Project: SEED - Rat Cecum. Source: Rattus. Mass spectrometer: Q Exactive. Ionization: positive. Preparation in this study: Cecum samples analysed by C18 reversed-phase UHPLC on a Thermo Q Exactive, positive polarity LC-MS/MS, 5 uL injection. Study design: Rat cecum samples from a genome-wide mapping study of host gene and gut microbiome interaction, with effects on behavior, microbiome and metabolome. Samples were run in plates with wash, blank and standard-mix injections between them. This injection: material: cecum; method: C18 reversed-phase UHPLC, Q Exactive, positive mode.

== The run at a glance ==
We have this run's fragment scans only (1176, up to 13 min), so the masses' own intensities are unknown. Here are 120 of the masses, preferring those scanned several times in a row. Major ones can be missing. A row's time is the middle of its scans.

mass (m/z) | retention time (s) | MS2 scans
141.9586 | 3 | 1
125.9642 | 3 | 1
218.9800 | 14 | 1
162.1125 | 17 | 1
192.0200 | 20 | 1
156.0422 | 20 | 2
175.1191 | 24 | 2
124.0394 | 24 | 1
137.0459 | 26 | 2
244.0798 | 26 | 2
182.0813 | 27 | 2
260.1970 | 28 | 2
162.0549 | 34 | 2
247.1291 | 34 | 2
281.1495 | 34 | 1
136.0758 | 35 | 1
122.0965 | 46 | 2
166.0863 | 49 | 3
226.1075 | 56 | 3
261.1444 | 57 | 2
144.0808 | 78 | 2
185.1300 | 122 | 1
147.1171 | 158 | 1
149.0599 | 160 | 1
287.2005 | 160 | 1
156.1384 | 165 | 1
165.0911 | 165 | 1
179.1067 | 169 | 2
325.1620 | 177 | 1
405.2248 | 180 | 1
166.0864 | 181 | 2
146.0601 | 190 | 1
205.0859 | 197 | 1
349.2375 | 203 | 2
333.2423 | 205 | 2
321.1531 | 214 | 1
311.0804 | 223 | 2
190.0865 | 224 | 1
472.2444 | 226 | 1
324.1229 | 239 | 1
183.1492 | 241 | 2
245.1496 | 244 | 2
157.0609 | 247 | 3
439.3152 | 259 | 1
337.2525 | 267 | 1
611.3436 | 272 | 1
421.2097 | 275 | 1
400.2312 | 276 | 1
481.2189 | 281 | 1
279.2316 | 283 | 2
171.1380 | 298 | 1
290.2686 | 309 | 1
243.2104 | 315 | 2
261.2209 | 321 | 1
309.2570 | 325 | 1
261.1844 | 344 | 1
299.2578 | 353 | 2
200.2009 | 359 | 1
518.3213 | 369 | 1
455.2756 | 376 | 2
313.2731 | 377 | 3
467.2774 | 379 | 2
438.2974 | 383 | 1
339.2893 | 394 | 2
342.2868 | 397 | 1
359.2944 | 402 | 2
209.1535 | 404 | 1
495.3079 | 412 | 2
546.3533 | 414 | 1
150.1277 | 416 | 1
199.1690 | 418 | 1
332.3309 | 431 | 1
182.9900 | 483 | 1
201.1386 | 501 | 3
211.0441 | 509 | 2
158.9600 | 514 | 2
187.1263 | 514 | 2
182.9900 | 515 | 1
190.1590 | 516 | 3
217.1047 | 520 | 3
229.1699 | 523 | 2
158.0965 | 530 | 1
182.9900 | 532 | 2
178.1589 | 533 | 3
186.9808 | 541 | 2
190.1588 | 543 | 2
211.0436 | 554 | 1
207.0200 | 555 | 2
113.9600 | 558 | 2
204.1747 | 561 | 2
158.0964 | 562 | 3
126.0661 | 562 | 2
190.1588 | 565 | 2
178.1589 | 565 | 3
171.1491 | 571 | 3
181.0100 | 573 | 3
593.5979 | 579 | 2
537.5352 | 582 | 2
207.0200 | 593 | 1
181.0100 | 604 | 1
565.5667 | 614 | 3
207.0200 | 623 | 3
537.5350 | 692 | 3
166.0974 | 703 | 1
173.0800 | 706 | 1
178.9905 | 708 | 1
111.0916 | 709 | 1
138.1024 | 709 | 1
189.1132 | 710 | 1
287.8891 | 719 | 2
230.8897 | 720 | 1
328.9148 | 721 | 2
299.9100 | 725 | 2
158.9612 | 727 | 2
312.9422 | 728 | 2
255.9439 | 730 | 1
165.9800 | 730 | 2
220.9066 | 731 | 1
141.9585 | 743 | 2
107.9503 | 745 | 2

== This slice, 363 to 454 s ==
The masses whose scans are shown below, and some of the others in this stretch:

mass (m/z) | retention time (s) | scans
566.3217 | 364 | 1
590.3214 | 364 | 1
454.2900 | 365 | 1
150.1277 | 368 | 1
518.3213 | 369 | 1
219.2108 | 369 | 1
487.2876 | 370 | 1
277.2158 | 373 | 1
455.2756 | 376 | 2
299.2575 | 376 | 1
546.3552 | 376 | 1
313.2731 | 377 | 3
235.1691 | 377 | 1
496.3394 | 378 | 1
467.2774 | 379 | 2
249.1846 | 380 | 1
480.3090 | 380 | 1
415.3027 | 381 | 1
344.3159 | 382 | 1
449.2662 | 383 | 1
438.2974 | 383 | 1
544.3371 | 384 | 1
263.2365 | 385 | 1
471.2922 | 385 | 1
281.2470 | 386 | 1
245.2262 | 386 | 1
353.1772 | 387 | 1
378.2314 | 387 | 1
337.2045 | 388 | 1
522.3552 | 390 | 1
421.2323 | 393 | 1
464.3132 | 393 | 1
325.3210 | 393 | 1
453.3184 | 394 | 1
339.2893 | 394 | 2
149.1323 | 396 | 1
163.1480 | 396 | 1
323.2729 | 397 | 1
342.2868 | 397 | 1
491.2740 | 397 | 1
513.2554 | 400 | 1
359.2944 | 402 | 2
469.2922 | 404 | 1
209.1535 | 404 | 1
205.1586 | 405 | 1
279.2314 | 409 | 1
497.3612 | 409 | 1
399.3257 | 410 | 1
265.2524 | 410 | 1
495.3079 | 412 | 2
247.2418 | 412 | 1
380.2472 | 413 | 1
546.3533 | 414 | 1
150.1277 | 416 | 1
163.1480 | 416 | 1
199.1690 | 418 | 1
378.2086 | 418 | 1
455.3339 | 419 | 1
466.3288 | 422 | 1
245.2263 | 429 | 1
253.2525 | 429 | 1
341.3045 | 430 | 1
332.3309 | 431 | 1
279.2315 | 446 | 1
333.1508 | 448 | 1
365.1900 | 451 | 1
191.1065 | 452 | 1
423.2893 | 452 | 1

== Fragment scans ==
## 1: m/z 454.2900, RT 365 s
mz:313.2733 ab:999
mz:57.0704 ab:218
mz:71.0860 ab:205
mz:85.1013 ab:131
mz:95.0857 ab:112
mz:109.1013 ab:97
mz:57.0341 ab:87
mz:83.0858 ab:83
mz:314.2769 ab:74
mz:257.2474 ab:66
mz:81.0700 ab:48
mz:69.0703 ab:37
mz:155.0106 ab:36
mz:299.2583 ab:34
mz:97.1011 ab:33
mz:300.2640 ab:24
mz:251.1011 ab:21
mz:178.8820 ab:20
Composition C21H45NO7P+; not identified further. Class: Glycerophospholipids.
Fragment ions:
57.0341 C3H5O+
57.0704 C4H9+
71.0860 C5H11+
81.0700 C6H9+
83.0858 C6H11+
85.1013 C6H13+
95.0857 C7H11+
109.1013 C8H13+
257.2474 C16H33O2+
313.2733 C19H37O3+

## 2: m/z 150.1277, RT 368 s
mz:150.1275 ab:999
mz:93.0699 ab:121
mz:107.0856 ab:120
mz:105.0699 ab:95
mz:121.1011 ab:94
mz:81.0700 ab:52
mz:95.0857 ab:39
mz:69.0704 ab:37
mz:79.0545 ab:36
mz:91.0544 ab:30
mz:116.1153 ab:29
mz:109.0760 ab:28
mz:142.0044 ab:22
Composition C10H16N+; not identified further.
Fragment ions:
69.0704 C5H9+ (C5H7N lost)
79.0545 C6H7+ (C4H9N lost)
81.0700 C6H9+ (C4H7N lost)
91.0544 C7H7+ (C3H9N lost)
93.0699 C7H9+ (C3H7N lost)
95.0857 C7H11+ (C3H5N lost)
105.0699 C8H9+ (C2H7N lost)
107.0856 C8H11+ (C2H5N lost)
121.1011 C9H13+ (CH3N lost)
150.1275 precursor

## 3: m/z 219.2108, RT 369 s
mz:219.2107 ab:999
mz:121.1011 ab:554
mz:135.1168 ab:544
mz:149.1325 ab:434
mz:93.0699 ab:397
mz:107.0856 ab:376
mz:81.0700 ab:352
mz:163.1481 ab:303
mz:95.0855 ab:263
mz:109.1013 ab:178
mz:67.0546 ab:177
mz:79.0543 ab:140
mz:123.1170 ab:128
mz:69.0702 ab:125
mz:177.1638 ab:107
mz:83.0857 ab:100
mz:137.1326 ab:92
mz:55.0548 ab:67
Composition C16H27+; not identified further.
Fragment ions:
55.0548 C4H7+
67.0546 C5H7+
69.0702 C5H9+
79.0543 C6H7+
81.0700 C6H9+
83.0857 C6H11+
93.0699 C7H9+
95.0855 C7H11+
107.0856 C8H11+
109.1013 C8H13+
121.1011 C9H13+ (C7H14 lost)
123.1170 C9H15+ (C7H12 lost)
135.1168 C10H15+ (C6H12 lost)
137.1326 C10H17+ (C6H10 lost)
149.1325 C11H17+ (C5H10 lost)
163.1481 C12H19+ (C4H8 lost)
177.1638 C13H21+ (C3H6 lost)
219.2107 precursor

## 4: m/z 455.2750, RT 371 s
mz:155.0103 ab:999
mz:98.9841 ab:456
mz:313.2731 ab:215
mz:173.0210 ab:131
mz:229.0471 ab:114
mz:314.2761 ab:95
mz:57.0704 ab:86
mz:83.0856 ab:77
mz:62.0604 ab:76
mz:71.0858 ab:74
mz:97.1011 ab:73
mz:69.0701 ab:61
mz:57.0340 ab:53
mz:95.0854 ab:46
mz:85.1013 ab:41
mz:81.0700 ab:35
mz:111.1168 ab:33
Ion C21H44O8P+, likely [M+H]+ of C21H43O8P; structure open. Class: Glycerophospholipids.
Fragment ions:
57.0340 C3H5O+
57.0704 C4H9+
69.0701 C5H9+
71.0858 C5H11+
83.0856 C6H11+
85.1013 C6H13+
95.0854 C7H11+
97.1011 C7H13+
98.9841 H4O4P+
155.0103 C3H8O5P+
173.0210 C3H10O6P+
229.0471 C6H14O7P+
313.2731 C19H37O3+

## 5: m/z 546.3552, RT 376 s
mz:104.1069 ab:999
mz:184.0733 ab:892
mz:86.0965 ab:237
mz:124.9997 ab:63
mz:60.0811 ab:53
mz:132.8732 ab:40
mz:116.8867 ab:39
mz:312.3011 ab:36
Fragments are those of a lysophosphatidylcholine. Mass fits LPC 20:3, C28H52NO7P, as [M+H]+.
Fragment ions:
60.0811 C3H10N+
86.0965 C5H12N+
104.1069 C5H14NO+
124.9997 C2H6O4P+
184.0733 C5H15NO4P+

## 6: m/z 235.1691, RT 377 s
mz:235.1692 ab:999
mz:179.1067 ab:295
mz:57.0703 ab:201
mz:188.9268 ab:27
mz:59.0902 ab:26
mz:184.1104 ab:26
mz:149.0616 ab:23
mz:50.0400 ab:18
Ion C15H23O2+, likely [M+H]+ of C15H22O2; structure open.
Fragment ions:
57.0703 C4H9+
179.1067 C11H15O2+ (C4H8 lost)
235.1692 precursor
Possible structures for C15H22O2 [M+H]+ (probability):
3,5-Ditert-butyl-4-hydroxybenzaldehyde, CC(C)(C)c1cc(C=O)cc(C(C)(C)C)c1O (0.46)
3,5-Di-tert-butylsalicylaldehyde, CC(C)(C)c1cc(C=O)c(O)c(C(C)(C)C)c1 (0.11)
something else (0.43)

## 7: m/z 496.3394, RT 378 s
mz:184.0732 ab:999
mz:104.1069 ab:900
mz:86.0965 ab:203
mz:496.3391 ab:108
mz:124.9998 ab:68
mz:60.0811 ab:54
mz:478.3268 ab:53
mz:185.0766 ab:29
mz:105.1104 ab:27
[M+H]+ of LPC 16:0, C24H50NO7P (rule-based lipid annotation).
Fragment ions:
60.0811 C3H10N+
86.0965 C5H12N+
104.1069 C5H14NO+
124.9998 C2H6O4P+
184.0732 C5H15NO4P+
496.3391 precursor

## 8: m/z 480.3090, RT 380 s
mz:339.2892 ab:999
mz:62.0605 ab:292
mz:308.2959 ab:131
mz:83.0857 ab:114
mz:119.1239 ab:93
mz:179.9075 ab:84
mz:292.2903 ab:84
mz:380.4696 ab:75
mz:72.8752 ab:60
[M+H]+ of LPE 18:1, C23H46NO7P (rule-based lipid annotation).
Fragment ions:
62.0605 C2H8NO+
83.0857 C6H11+
308.2959 C20H38NO+
339.2892 C21H39O3+

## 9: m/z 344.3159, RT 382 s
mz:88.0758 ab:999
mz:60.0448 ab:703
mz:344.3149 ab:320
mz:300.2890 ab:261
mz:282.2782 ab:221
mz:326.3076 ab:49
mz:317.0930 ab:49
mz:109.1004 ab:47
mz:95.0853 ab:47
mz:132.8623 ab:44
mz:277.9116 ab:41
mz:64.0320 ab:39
Composition C20H42NO3+; not identified further.
Fragment ions:
60.0448 C2H6NO+
88.0758 C4H10NO+
95.0853 C7H11+
109.1004 C8H13+
282.2782 C18H36NO+ (C2H6O2 lost)
300.2890 C18H38NO2+ (C2H4O lost)
344.3149 precursor
Possible structures for C20H41NO3 [M+H]+ (probability):
4-(hydroxymethyl)-2-methyl-6-tetradecyl-1,3-oxazinan-5-ol, CCCCCCCCCCCCCCC1OC(C)NC(CO)C1O (0.39)
something else (0.61)

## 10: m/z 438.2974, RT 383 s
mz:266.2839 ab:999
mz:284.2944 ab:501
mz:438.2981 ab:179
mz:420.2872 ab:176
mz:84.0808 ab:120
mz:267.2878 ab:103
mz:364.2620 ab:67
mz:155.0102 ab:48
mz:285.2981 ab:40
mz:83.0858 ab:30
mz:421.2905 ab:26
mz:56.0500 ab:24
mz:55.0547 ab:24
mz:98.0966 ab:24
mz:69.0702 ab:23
Lipid LPE O-16:1 (C21H44NO6P, [M+H]+), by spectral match. Class: ether lysophosphatidylethanolamine.
Fragment ions:
83.0858 C6H11+
84.0808 C5H10N+
98.0966 C6H12N+
155.0102 C3H8O5P+
266.2839 C18H36N+
284.2944 C18H38NO+
364.2620 C18H39NO4P+ (C3H6O2 lost)
420.2872 C21H43NO5P+ (H2O lost)
438.2981 precursor

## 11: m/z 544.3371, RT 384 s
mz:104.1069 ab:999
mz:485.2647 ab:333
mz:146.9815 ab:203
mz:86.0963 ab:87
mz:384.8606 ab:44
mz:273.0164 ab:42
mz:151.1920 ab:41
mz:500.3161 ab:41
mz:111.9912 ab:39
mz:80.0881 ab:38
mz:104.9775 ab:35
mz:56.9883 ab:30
Ion C26H52NNaO7P+, likely [M+Na]+ of C26H52NO7P; structure open. Class: Glycerophospholipids.
Fragment ions:
86.0963 C5H12N+
104.1069 C5H14NO+
146.9815 C2H5NaO4P+
485.2647 C23H43NaO7P+ (C3H9N lost)

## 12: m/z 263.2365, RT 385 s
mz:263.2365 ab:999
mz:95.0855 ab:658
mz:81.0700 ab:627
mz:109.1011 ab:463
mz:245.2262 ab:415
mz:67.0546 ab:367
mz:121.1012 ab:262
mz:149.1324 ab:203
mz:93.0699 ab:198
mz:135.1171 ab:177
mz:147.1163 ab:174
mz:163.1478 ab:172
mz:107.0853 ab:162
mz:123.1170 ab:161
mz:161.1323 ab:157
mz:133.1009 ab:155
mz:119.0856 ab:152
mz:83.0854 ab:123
Composition C18H31O+; not identified further. Class: Fatty Acyls.
Fragment ions:
67.0546 C5H7+
81.0700 C6H9+
83.0854 C6H11+
93.0699 C7H9+
95.0855 C7H11+
107.0853 C8H11+
109.1011 C8H13+
119.0856 C9H11+
121.1012 C9H13+
123.1170 C9H15+
133.1009 C10H13+
135.1171 C10H15+
147.1163 C11H15+
149.1324 C11H17+
161.1323 C12H17+
163.1478 C12H19+
245.2262 C18H29+ (H2O lost)
263.2365 precursor

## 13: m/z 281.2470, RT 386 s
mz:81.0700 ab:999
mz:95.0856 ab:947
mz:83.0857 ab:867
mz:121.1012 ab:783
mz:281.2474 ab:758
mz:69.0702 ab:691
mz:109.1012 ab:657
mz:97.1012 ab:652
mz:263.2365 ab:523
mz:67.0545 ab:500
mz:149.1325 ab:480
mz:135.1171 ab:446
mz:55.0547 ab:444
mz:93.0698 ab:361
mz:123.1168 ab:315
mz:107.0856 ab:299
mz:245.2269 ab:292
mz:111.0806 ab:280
Composition C18H33O2+; not identified further. Class: Fatty Acyls.
Fragment ions:
55.0547 C4H7+
67.0545 C5H7+
69.0702 C5H9+
81.0700 C6H9+
83.0857 C6H11+
93.0698 C7H9+
95.0856 C7H11+
97.1012 C7H13+
107.0856 C8H11+
109.1012 C8H13+
111.0806 C7H11O+
121.1012 C9H13+
123.1168 C9H15+
135.1171 C10H15+
149.1325 C11H17+
245.2269 C18H29+ (2 H2O lost)
263.2365 C18H31O+ (H2O lost)
281.2474 precursor

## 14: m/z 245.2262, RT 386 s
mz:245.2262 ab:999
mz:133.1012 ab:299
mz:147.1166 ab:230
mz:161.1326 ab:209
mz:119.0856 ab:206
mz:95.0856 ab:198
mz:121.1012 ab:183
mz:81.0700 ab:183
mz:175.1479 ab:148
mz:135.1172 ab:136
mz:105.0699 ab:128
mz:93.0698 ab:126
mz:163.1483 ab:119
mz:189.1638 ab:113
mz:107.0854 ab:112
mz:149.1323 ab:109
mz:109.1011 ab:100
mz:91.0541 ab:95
Composition C18H29+; not identified further.
Fragment ions:
81.0700 C6H9+
91.0541 C7H7+
93.0698 C7H9+
95.0856 C7H11+
105.0699 C8H9+
107.0854 C8H11+
109.1011 C8H13+
119.0856 C9H11+
121.1012 C9H13+
133.1012 C10H13+
135.1172 C10H15+
147.1166 C11H15+ (C7H14 lost)
149.1323 C11H17+ (C7H12 lost)
161.1326 C12H17+ (C6H12 lost)
163.1483 C12H19+ (C6H10 lost)
175.1479 C13H19+ (C5H10 lost)
189.1638 C14H21+ (C4H8 lost)
245.2262 precursor

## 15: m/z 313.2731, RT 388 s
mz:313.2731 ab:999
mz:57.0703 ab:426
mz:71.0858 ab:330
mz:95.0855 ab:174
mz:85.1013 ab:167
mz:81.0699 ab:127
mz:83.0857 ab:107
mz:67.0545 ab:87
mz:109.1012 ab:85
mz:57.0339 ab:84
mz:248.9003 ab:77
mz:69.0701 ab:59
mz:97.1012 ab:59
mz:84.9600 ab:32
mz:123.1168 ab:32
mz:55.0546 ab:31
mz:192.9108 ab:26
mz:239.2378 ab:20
Composition C19H37O3+; not identified further. Class: Glycerolipids.
Fragment ions:
55.0546 C4H7+
57.0339 C3H5O+
57.0703 C4H9+
67.0545 C5H7+
69.0701 C5H9+
71.0858 C5H11+
81.0699 C6H9+
83.0857 C6H11+
85.1013 C6H13+
95.0855 C7H11+
97.1012 C7H13+
109.1012 C8H13+
123.1168 C9H15+
239.2378 C16H31O+ (C3H6O2 lost)
313.2731 precursor

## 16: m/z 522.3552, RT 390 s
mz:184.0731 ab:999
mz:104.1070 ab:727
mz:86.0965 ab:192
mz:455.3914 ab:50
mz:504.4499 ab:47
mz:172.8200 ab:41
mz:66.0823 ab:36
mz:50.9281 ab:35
Lipid: LPC 18:1 (C26H52NO7P, [M+H]+).
Fragment ions:
86.0965 C5H12N+
104.1070 C5H14NO+
184.0731 C5H15NO4P+

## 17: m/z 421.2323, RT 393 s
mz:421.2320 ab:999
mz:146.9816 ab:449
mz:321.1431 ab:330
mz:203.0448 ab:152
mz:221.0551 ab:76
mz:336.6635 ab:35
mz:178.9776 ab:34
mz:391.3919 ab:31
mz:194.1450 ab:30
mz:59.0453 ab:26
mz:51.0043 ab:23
Ion C18H39NaO7P+, likely [M+Na]+ of C18H39O7P; structure open. Class: Organic phosphoric acids and derivatives.
Fragment ions:
146.9816 C2H5NaO4P+
203.0448 C6H13NaO4P+
221.0551 C6H15NaO5P+
321.1431 C12H27NaO6P+
421.2320 precursor
Possible structures for C18H39O7P [M+Na]+ (probability):
Tri(butoxyethyl)phosphate, CCCCOCCOP(=O)(OCCOCCCC)OCCOCCCC (0.17)
something else (0.83)

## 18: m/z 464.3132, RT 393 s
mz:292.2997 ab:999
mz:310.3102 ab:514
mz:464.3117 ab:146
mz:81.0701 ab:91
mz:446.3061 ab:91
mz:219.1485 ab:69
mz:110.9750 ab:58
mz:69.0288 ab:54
[M+H]+ of LPE O-18:2, C23H46NO6P.
Fragment ions:
81.0701 C6H9+
292.2997 C20H38N+
310.3102 C20H40NO+
464.3117 precursor

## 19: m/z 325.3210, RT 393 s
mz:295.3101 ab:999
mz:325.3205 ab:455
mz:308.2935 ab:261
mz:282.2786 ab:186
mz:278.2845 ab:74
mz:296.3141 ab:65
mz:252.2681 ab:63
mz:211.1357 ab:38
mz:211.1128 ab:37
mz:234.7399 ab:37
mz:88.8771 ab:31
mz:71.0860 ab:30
Composition C20H41N2O+; not identified further.
Fragment ions:
252.2681 C17H34N+ (C3H7NO lost)
278.2845 C19H36N+ (CH5NO lost)
282.2786 C18H36NO+ (C2H5N lost)
295.3101 C19H39N2+ (CH2O lost)
325.3205 precursor

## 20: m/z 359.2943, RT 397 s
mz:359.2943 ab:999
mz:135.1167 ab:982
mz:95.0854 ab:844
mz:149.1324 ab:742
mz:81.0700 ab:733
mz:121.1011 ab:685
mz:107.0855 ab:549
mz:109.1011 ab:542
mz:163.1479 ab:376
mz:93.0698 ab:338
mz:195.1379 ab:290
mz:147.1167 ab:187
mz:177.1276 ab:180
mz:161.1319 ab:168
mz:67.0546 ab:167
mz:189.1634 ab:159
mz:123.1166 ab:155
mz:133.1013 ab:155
[M+H-H2O]+ of Lithocholic acid (C24H40O3); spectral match. C1CC2(C)C(C(C)CCC(=O)O)CCC2C2CCC3CC(O)CCC3(C)C12 No standard was run, so an isomer is possible. (Lipids and lipid-like molecules / Steroids and steroid derivatives).
Fragment ions:
67.0546 C5H7+
81.0700 C6H9+
93.0698 C7H9+
95.0854 C7H11+
107.0855 C8H11+
109.1011 C8H13+
121.1011 C9H13+
123.1166 C9H15+
133.1013 C10H13+
135.1167 C10H15+
147.1167 C11H15+
149.1324 C11H17+
161.1319 C12H17+
163.1479 C12H19+
177.1276 C12H17O+
189.1634 C14H21+
195.1379 C12H19O2+
359.2943 precursor

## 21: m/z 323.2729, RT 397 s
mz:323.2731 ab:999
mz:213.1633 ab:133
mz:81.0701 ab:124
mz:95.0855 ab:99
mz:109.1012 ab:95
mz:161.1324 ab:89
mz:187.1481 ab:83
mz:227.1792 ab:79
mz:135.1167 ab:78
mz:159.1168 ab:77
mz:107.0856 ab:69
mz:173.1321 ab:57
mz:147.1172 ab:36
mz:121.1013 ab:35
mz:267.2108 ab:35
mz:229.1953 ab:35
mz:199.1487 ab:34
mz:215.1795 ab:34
Composition C24H35+; not identified further.
Fragment ions:
81.0701 C6H9+
95.0855 C7H11+
107.0856 C8H11+
109.1012 C8H13+
121.1013 C9H13+
135.1167 C10H15+
147.1172 C11H15+
159.1168 C12H15+
161.1324 C12H17+
173.1321 C13H17+
187.1481 C14H19+
199.1487 C15H19+
213.1633 C16H21+
215.1795 C16H23+
227.1792 C17H23+ (C7H12 lost)
229.1953 C17H25+ (C7H10 lost)
267.2108 C20H27+ (C4H8 lost)
323.2731 precursor

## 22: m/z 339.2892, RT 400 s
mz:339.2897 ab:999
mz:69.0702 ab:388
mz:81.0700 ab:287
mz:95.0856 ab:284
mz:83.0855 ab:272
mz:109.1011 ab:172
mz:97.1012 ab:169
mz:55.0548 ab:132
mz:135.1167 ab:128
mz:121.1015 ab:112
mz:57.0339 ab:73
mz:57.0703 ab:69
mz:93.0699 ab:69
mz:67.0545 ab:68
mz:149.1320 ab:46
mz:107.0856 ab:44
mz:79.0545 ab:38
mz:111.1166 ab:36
Ion C21H39O3+, likely [M+H-H2O]+ of C21H40O4; structure open. Class: Glycerolipids.
Fragment ions:
55.0548 C4H7+
57.0339 C3H5O+
57.0703 C4H9+
67.0545 C5H7+
69.0702 C5H9+
79.0545 C6H7+
81.0700 C6H9+
83.0855 C6H11+
93.0699 C7H9+
95.0856 C7H11+
97.1012 C7H13+
107.0856 C8H11+
109.1011 C8H13+
111.1166 C8H15+
121.1015 C9H13+
135.1167 C10H15+
149.1320 C11H17+
339.2897 precursor

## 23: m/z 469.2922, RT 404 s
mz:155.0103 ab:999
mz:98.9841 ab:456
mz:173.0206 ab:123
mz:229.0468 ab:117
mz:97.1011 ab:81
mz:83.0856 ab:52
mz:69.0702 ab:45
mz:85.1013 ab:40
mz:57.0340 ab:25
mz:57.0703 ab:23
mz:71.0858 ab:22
[M+H]+ of LPG O-16:1, C22H45O8P.
Fragment ions:
69.0702 C5H9+
83.0856 C6H11+
85.1013 C6H13+
97.1011 C7H13+
98.9841 H4O4P+
155.0103 C3H8O5P+
173.0206 C3H10O6P+
229.0468 C6H14O7P+

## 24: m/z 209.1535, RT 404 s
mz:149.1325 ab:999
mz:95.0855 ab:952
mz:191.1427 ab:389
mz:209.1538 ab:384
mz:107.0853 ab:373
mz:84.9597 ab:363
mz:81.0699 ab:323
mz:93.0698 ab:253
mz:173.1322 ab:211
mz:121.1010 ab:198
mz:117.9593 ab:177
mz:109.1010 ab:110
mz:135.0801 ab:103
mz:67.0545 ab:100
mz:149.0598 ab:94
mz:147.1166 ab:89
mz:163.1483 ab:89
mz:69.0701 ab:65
Composition C13H21O2+; not identified further.
Fragment ions:
67.0545 C5H7+
69.0701 C5H9+
81.0699 C6H9+
93.0698 C7H9+
95.0855 C7H11+
107.0853 C8H11+
109.1010 C8H13+
121.1010 C9H13+ (C4H8O2 lost)
135.0801 C9H11O+ (C4H10O lost)
147.1166 C11H15+ (C2H6O2 lost)
149.1325 C11H17+ (C2H4O2 lost)
163.1483 C12H19+ (CH2O2 lost)
173.1322 C13H17+ (2 H2O lost)
191.1427 C13H19O+ (H2O lost)
209.1538 precursor

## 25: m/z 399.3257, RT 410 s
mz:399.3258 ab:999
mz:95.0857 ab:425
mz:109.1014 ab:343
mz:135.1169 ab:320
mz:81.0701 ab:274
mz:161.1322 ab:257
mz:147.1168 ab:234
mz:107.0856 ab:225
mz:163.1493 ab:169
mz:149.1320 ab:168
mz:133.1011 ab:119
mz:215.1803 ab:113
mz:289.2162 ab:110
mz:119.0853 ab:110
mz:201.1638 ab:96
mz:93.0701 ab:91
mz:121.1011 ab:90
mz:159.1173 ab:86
Ion C27H43O2+, likely [M+H-2H2O]+ of C27H46O4; structure open. Class: Steroids and steroid derivatives.
Fragment ions:
81.0701 C6H9+
93.0701 C7H9+
95.0857 C7H11+
107.0856 C8H11+
109.1014 C8H13+
119.0853 C9H11+
121.1011 C9H13+
133.1011 C10H13+
135.1169 C10H15+
147.1168 C11H15+
149.1320 C11H17+
159.1173 C12H15+
161.1322 C12H17+
201.1638 C15H21+
215.1803 C16H23+
289.2162 C19H29O2+
399.3258 precursor
Possible structures (probability):
3beta,7beta-Dihydroxy-5beta-cholestan-26-oic acid, CC(CCCC(C)C1CCC2C3C(O)CC4CC(O)CCC4(C)C3CCC12C)C(=O)O as [M+H-2H2O]+ (0.21)
3-hydroxy-5-cholestenoic acid, CC(CCCC(C)C1CCC2C3CC=C4CC(O)CCC4(C)C3CCC12C)C(=O)O as [M+H-H2O]+ (0.20)
something else (0.59)

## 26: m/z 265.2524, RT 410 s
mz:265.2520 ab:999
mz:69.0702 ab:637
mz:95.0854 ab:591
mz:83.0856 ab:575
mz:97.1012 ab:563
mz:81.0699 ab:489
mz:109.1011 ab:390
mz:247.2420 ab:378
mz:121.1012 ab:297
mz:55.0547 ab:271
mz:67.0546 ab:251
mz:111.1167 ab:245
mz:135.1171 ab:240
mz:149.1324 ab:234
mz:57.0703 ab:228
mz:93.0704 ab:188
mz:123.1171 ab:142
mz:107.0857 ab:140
[M+H-H2O]+ of FA 18:1, C18H34O2; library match, given at the level the spectrum supports. Class: fatty acid.
Fragment ions:
55.0547 C4H7+
57.0703 C4H9+
67.0546 C5H7+
69.0702 C5H9+
81.0699 C6H9+
83.0856 C6H11+
93.0704 C7H9+
95.0854 C7H11+
97.1012 C7H13+
107.0857 C8H11+
109.1011 C8H13+
111.1167 C8H15+
121.1012 C9H13+
123.1171 C9H15+
135.1171 C10H15+
149.1324 C11H17+
247.2420 C18H31+ (H2O lost)
265.2520 precursor

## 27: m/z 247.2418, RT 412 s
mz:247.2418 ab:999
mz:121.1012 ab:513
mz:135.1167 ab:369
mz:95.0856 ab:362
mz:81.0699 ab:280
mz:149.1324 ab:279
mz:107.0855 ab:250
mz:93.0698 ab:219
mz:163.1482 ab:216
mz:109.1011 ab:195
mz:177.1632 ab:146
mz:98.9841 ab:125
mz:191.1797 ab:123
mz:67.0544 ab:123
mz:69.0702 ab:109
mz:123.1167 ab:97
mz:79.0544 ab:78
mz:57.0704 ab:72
Comes out with scan 26, and the two masses fit one molecule, C18H34O2, as [M+H-H2O]+ there and [M+H-2H2O]+ here. The ion is then C18H31+.
Fragment ions:
57.0704 C4H9+
67.0544 C5H7+
69.0702 C5H9+
79.0544 C6H7+
81.0699 C6H9+
93.0698 C7H9+
95.0856 C7H11+
107.0855 C8H11+
109.1011 C8H13+
121.1012 C9H13+
123.1167 C9H15+
135.1167 C10H15+
149.1324 C11H17+ (C7H14 lost)
163.1482 C12H19+ (C6H12 lost)
177.1632 C13H21+ (C5H10 lost)
191.1797 C14H23+ (C4H8 lost)
247.2418 precursor

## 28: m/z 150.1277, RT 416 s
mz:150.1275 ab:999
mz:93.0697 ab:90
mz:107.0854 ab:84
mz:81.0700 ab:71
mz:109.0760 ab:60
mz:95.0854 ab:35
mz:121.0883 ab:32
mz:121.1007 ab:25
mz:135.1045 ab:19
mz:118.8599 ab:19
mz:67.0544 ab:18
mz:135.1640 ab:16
Composition C10H16N+; not identified further.
Fragment ions:
67.0544 C5H7+ (C5H9N lost)
81.0700 C6H9+ (C4H7N lost)
93.0697 C7H9+ (C3H7N lost)
95.0854 C7H11+ (C3H5N lost)
107.0854 C8H11+ (C2H5N lost)
121.0883 C8H11N+•
121.1007 C9H13+ (CH3N lost)
135.1045 C9H13N+•
150.1275 precursor

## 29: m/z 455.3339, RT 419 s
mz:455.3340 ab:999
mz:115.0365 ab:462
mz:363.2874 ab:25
Ion C24H48NaO6+, likely [M+Na]+ of C24H48O6; structure open. Class: Fatty Acyls.
Fragment ions:
115.0365 C3H8NaO3+
363.2874 C21H40NaO3+ (C3H8O3 lost)
455.3340 precursor

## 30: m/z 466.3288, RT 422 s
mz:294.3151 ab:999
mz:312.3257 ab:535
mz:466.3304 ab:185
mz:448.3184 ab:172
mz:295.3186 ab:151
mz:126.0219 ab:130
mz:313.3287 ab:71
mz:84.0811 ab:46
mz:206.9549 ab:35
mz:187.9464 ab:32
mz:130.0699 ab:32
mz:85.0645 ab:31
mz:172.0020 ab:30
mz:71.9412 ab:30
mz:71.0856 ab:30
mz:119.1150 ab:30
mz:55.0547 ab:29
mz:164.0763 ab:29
Ion C23H49NO6P+, likely [M+H]+ of C23H48NO6P; structure open. Class: Glycerophospholipids.
Fragment ions:
84.0811 C5H10N+
294.3151 C20H40N+
312.3257 C20H42NO+
448.3184 C23H47NO5P+ (H2O lost)
466.3304 precursor
Possible structures for C23H48NO6P [M+H]+ (probability):
CCCCCCCCC=CCCCCCCCCNCCOP(=O)(O)OCC(O)CO (in silico) (0.15)
something else (0.85)

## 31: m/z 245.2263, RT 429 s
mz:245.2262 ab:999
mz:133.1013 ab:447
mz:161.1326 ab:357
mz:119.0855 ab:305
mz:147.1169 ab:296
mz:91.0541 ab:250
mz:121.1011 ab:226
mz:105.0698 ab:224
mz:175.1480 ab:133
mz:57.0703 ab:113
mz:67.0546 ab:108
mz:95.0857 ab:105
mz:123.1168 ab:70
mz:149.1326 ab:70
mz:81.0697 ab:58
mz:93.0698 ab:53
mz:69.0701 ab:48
Composition C18H29+; not identified further.
Fragment ions:
57.0703 C4H9+
67.0546 C5H7+
69.0701 C5H9+
81.0697 C6H9+
91.0541 C7H7+
93.0698 C7H9+
95.0857 C7H11+
105.0698 C8H9+
119.0855 C9H11+
121.1011 C9H13+
123.1168 C9H15+
133.1013 C10H13+
147.1169 C11H15+ (C7H14 lost)
149.1326 C11H17+ (C7H12 lost)
161.1326 C12H17+ (C6H12 lost)
175.1480 C13H19+ (C5H10 lost)
245.2262 precursor

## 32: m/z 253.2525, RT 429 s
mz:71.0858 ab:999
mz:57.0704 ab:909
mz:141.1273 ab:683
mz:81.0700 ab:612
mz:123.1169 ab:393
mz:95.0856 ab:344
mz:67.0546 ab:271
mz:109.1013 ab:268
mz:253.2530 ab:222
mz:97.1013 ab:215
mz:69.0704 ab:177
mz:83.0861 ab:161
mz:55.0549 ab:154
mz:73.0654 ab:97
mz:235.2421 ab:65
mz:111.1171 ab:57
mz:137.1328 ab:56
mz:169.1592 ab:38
Composition C17H33O+; not identified further. Class: Fatty Acyls.
Fragment ions:
55.0549 C4H7+
57.0704 C4H9+
67.0546 C5H7+
69.0704 C5H9+
71.0858 C5H11+
73.0654 C4H9O+
81.0700 C6H9+
83.0861 C6H11+
95.0856 C7H11+
97.1013 C7H13+
109.1013 C8H13+
111.1171 C8H15+
123.1169 C9H15+
137.1328 C10H17+
141.1273 C9H17O+
235.2421 C17H31+ (H2O lost)
253.2530 precursor

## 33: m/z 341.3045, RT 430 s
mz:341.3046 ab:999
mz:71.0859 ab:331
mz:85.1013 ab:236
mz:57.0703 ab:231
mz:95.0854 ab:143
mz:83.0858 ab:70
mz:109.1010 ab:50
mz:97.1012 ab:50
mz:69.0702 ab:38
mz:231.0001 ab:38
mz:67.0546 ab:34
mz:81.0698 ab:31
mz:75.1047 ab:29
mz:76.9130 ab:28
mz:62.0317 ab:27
Composition C21H41O3+; not identified further. Class: Glycerolipids.
Fragment ions:
57.0703 C4H9+
67.0546 C5H7+
69.0702 C5H9+
71.0859 C5H11+
81.0698 C6H9+
83.0858 C6H11+
85.1013 C6H13+
95.0854 C7H11+
97.1012 C7H13+
109.1010 C8H13+
341.3046 precursor

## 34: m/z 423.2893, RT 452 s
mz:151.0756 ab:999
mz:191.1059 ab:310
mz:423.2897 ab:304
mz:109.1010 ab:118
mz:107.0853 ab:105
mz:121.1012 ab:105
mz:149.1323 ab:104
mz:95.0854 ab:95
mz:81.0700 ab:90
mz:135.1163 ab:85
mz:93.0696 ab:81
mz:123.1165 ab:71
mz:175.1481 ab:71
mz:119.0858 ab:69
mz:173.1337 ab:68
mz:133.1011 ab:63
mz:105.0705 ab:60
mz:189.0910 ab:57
Composition C28H39O3+; not identified further.
Fragment ions:
81.0700 C6H9+
93.0696 C7H9+
95.0854 C7H11+
105.0705 C8H9+
107.0853 C8H11+
109.1010 C8H13+
119.0858 C9H11+
121.1012 C9H13+
123.1165 C9H15+
133.1011 C10H13+
135.1163 C10H15+
149.1323 C11H17+
151.0756 C9H11O2+
175.1481 C13H19+
189.0910 C12H13O2+
191.1059 C12H15O2+
423.2897 precursor

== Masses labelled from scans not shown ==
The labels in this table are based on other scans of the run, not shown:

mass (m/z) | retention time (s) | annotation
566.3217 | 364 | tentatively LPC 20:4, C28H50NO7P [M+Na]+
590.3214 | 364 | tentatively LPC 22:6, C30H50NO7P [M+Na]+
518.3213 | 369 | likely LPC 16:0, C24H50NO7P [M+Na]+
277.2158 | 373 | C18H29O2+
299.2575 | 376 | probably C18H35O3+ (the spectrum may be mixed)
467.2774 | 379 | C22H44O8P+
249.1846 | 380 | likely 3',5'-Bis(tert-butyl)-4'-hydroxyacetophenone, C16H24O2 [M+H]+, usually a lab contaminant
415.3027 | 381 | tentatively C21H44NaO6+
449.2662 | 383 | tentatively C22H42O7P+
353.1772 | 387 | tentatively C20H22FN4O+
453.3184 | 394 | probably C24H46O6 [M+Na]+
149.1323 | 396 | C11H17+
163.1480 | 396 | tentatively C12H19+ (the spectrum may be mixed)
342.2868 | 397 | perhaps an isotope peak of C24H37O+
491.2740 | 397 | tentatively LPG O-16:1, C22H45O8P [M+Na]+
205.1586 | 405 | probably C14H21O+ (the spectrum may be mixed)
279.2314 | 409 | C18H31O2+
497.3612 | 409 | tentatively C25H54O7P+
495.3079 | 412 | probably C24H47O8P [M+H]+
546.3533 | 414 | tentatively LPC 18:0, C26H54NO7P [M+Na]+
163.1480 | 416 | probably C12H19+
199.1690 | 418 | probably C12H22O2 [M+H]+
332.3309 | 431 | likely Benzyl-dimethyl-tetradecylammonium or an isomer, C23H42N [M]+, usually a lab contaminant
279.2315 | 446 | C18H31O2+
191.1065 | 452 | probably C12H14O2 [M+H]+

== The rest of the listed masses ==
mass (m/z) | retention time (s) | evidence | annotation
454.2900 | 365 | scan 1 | C21H45NO7P+
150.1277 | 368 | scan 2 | C10H16N+
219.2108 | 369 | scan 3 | C16H27+
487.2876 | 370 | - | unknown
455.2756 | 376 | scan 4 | probably C21H43O8P [M+H]+
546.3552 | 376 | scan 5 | LPC 20:3, C28H52NO7P [M+H]+
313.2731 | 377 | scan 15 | C19H37O3+
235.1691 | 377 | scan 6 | probably C15H22O2 [M+H]+
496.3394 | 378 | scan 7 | LPC 16:0, C24H50NO7P [M+H]+
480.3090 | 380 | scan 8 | LPE 18:1, C23H46NO7P [M+H]+
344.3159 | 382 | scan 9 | C20H42NO3+
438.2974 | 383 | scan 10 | putatively LPE O-16:1, C21H44NO6P [M+H]+
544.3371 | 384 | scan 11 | probably C26H52NO7P [M+Na]+
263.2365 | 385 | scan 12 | C18H31O+
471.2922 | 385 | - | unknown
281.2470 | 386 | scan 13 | C18H33O2+
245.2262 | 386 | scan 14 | C18H29+
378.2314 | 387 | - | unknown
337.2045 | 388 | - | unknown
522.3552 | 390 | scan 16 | LPC 18:1, C26H52NO7P [M+H]+
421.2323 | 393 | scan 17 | probably C18H39O7P [M+Na]+
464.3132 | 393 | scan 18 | LPE O-18:2, C23H46NO6P [M+H]+
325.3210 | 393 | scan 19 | C20H41N2O+
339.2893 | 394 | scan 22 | probably C21H40O4 [M+H-H2O]+
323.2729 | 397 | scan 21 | C24H35+
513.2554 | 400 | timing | probably [M+2Na-H]+ of the molecule that gives 469.2922 (LPG O-16:1)
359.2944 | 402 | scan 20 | putatively Lithocholic acid, C24H40O3 [M+H-H2O]+
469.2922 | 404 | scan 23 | LPG O-16:1, C22H45O8P [M+H]+
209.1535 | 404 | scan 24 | C13H21O2+
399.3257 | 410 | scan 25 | probably C27H46O4 [M+H-2H2O]+
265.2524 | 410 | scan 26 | putatively FA 18:1, C18H34O2 [M+H-H2O]+
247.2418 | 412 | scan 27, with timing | probably [M+H-2H2O]+ of the molecule that gives 265.2524 (putatively FA 18:1)
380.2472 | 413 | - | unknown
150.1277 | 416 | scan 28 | C10H16N+
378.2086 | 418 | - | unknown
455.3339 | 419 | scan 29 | probably C24H48O6 [M+Na]+
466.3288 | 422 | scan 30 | probably C23H48NO6P [M+H]+
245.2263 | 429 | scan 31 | C18H29+
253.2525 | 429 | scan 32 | C17H33O+
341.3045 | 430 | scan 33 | C21H41O3+
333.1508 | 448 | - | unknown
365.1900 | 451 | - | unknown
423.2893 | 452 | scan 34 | C28H39O3+

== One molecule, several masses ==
- At 404 s, 2 masses probably come from one molecule, LPG O-16:1 (C22H45O8P): 469.2922 [M+H]+ and 513.2554 [M+2Na-H]+.
- At 410 s, 2 masses probably come from one molecule, putatively FA 18:1 (C18H34O2): 265.2524 [M+H-H2O]+ and 247.2418 [M+H-2H2O]+.